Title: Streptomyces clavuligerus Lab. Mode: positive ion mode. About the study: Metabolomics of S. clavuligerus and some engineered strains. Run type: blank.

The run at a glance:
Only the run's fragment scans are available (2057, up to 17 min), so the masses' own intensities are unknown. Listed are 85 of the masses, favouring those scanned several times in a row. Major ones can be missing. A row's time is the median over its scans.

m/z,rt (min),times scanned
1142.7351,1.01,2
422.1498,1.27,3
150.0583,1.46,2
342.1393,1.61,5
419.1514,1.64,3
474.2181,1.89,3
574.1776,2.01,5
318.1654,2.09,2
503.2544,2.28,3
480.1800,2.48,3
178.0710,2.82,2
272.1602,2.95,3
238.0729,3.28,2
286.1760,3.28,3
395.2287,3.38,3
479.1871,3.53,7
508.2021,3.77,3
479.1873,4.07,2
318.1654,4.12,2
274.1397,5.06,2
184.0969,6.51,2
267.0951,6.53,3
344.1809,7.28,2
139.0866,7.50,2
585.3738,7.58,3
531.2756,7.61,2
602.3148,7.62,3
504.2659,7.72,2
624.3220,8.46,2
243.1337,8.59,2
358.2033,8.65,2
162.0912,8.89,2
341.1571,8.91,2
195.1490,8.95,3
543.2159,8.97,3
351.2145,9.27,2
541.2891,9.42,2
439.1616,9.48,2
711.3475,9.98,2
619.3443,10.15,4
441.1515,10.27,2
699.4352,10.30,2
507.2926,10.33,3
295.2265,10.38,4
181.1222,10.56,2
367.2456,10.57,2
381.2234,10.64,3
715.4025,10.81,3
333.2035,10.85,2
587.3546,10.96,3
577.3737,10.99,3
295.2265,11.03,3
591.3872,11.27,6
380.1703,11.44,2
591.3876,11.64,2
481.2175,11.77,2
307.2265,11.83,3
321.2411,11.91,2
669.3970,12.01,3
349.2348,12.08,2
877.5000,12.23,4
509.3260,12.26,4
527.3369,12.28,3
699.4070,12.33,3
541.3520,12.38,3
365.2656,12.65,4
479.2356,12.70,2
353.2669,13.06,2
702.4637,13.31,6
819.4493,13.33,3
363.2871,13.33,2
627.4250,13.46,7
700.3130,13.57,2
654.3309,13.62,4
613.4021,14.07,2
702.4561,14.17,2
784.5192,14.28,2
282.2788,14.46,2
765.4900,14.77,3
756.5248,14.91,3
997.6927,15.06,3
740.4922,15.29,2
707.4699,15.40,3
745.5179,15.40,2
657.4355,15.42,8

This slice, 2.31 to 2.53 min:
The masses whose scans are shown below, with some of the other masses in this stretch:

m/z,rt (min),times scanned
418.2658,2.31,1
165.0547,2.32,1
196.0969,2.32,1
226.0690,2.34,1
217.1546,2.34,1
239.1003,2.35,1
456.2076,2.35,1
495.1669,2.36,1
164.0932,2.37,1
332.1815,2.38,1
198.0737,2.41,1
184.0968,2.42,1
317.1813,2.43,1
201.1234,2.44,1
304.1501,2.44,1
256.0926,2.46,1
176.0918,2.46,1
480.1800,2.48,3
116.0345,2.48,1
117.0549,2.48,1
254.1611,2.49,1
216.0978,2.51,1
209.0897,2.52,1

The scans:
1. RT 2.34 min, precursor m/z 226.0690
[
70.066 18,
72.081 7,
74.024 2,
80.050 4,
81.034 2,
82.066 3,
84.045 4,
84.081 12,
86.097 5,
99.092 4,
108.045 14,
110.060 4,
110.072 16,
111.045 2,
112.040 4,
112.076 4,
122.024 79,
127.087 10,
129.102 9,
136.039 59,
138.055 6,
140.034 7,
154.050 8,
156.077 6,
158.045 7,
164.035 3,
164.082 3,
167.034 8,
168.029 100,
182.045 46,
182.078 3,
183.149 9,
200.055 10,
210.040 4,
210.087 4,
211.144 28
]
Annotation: Ion formula probably C8H13NNaO5+. This ion alone may not settle the call.

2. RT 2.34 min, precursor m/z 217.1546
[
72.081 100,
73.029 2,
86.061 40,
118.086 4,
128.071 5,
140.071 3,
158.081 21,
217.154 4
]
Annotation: Fragment formulas: 86.061 C4H8NO+, 72.081 C4H10N+. C10H21N2O3+; most likely C10H20N2O3 as [M+H]+. No structure assigned. (p = 0.97)

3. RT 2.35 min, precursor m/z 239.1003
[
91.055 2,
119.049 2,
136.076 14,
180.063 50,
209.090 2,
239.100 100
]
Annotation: Ion formula probably C9H16N2NaO4+. (p = 0.64)

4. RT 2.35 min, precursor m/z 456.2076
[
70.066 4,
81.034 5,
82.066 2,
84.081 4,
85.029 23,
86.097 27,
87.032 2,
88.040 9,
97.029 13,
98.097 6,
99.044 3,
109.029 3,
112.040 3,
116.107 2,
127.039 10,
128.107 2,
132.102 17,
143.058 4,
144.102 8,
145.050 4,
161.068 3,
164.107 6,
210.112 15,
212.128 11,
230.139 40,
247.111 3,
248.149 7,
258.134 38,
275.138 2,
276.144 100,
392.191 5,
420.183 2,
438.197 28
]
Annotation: The ion is C18H34NO12+. (p = 1.00)

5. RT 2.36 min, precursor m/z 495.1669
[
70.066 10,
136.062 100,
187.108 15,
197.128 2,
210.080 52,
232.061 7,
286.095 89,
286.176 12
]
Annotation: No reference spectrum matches. No formula scored well. By mass alone: 136.062 C5H6N5+, 70.066 C4H8N+.

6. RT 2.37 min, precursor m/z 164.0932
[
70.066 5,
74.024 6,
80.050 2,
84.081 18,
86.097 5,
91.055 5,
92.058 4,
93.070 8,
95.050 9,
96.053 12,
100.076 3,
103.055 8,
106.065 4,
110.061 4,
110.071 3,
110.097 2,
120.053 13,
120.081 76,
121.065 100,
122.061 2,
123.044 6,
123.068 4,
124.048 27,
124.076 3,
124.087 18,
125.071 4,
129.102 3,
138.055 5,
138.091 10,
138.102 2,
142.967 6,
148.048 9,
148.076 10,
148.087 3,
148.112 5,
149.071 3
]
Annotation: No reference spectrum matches. No formula scored well. By mass alone: 121.065 C8H9O+, 120.081 C8H10N+, 95.050 C6H7O+, 93.070 C7H9+, 84.081 C5H10N+.

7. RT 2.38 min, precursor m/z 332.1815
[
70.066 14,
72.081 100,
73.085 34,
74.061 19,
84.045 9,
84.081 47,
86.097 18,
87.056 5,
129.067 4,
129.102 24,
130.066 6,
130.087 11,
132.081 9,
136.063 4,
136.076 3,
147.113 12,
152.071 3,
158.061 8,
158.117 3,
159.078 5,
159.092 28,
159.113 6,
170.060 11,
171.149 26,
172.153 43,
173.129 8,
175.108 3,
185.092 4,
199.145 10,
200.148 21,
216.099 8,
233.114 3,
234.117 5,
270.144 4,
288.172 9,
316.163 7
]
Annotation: C14H26N3O6+; most likely C14H25N3O6 as [M+H]+. No structure assigned. (p = 0.75).
Candidates for C14H25N3O6 [M+H]+, with the chance of each: Val-Val-Asp, CC(C)C(N)C(=O)NC(C(=O)NC(CC(=O)O)C(=O)O)C(C)C: 13%; Val-Asp-Val, CC(C)C(N)C(=O)NC(CC(=O)O)C(=O)NC(C(=O)O)C(C)C: 5%; CCC(C)C(NC(=O)C(NC(=O)C(N)C(C)C)C(=O)O)C(=O)O (in silico): 4%; not listed: 78%

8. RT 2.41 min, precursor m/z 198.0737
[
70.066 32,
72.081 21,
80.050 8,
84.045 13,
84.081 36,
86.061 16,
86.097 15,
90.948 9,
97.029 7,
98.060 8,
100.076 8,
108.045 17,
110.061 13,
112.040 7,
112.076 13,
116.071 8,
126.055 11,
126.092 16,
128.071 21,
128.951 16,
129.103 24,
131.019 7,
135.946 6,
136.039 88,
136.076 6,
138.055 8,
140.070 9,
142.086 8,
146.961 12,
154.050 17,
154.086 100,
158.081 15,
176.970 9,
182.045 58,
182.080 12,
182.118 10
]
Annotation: The ion is C7H13NNaO4+. This ion alone may not settle the call.

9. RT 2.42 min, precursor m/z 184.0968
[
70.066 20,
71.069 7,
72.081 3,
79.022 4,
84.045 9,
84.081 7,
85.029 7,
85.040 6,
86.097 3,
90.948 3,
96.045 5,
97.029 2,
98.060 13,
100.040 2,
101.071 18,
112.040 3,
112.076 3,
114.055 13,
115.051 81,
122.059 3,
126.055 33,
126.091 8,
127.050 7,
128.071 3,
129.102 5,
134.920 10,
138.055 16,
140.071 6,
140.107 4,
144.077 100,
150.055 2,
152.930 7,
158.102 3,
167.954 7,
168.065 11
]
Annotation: Ion formula probably C9H14NO3+. This ion alone may not settle the call.

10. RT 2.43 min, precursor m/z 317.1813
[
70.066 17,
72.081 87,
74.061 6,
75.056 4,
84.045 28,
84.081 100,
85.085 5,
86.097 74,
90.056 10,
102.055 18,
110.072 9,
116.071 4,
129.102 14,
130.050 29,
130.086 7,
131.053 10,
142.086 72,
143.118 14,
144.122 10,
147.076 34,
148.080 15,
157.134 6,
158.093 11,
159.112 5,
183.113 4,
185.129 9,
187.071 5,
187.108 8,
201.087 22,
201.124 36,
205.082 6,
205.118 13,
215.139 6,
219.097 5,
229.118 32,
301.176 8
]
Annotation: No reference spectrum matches. Formula candidates: C13H25N4O5+ 0.16. By mass alone: 147.076 C5H11N2O3+, 142.086 C7H12NO2+, 86.097 C5H12N+, 84.081 C5H10N+, 72.081 C4H10N+.

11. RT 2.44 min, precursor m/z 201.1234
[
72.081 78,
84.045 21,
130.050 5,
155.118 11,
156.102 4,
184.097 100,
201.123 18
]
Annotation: The ion is C9H17N2O3+. (p = 1.00)

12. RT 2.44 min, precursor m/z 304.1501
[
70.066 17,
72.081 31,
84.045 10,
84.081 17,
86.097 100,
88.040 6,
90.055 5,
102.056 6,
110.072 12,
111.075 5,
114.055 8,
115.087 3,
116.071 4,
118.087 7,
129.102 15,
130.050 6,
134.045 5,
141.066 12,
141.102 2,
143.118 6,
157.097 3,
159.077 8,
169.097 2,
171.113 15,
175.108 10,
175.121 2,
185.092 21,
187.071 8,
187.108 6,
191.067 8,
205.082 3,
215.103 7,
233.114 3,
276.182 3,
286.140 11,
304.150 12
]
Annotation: Peaks explained: 86.097 C5H12N+, 72.081 C4H10N+. C12H22N3O6+; most likely C12H21N3O6 as [M+H]+. No structure assigned. (p = 0.95).
Candidates for C12H21N3O6 [M+H]+, with the chance of each: Val-Ala-Asp, CC(NC(=O)C(N)C(C)C)C(=O)NC(CC(=O)O)C(=O)O: 10%; Gly-Ile-Asp, CCC(C)C(NC(=O)CN)C(=O)NC(CC(=O)O)C(=O)O: 4%; not listed: 86%

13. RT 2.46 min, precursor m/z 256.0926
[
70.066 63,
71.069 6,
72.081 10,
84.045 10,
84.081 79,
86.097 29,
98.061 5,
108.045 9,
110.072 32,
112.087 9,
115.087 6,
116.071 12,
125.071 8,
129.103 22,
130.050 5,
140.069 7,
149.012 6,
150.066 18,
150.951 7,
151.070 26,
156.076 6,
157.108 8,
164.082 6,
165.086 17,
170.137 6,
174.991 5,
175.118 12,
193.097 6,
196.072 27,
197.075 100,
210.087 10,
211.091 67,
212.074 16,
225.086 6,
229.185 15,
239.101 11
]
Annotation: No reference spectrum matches. No formula scored well. Losses from the precursor: CH2O2 to 210.087, C2H4O2 to 196.072. By mass alone: 129.103 C6H13N2O+, 110.072 C5H8N3+, 86.097 C5H12N+, 84.081 C5H10N+, 70.066 C4H8N+.

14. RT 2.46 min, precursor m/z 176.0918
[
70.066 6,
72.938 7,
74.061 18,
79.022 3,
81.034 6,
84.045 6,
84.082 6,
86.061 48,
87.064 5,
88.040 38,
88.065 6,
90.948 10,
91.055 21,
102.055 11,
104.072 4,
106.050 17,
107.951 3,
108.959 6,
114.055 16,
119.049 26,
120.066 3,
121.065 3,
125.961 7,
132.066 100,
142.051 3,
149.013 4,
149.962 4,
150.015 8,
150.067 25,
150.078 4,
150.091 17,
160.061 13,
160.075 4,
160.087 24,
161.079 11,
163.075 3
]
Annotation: Assigned product ions: 132.066 C5H10NO3+, 88.040 C3H6NO2+, 86.061 C4H8NO+. C7H14NO4+; most likely C7H13NO4 as [M+H]+. No structure assigned. (p = 0.87)

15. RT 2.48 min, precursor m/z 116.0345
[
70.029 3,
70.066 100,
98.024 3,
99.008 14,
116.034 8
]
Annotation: The ion is C4H6NO3+. Much of the strong signal is not assigned to this ion.

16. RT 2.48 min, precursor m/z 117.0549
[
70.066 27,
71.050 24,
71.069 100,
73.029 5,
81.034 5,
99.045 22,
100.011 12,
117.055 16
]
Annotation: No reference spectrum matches. No formula scored well. Losses from the precursor: H2O to 99.045, CH2O2 to 71.050. By mass alone: 99.045 C5H7O2+, 71.050 C4H7O+.

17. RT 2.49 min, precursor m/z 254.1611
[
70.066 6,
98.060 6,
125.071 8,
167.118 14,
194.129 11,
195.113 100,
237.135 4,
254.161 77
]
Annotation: Assigned product ions: 195.113 C10H15N2O2+, 167.118 C9H15N2O+. The ion is C11H20N5O2+. (p = 1.00)

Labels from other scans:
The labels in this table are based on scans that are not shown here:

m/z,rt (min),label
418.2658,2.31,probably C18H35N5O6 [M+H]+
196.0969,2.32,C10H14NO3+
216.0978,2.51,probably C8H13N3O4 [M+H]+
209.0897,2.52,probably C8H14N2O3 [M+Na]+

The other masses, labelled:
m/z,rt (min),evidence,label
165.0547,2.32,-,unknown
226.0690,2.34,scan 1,tentatively C8H13NNaO5+
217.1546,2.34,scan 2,probably C10H20N2O3 [M+H]+
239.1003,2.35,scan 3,tentatively C9H16N2NaO4+
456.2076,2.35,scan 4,C18H34NO12+
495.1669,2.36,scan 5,unknown
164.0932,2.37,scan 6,unknown
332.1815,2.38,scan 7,probably C14H25N3O6 [M+H]+
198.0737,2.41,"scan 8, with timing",probably [M+Na]+ of the molecule that gives 176.0918 (C7H13NO4)
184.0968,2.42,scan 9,tentatively C9H14NO3+
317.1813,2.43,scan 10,unknown
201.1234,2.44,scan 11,C9H17N2O3+
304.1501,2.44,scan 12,probably C12H21N3O6 [M+H]+
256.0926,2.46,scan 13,unknown
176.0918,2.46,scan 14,probably C7H13NO4 [M+H]+
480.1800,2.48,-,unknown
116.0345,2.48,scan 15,probably C4H6NO3+ (the spectrum may be mixed)
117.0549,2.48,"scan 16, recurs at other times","unknown (perhaps background, or a peak's tail)"
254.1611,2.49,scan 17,C11H20N5O2+

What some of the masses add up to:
- At 2.46 min, 2 masses probably come from one molecule, C7H13NO4: 176.0918 [M+H]+ and 198.0737 [M+Na]+.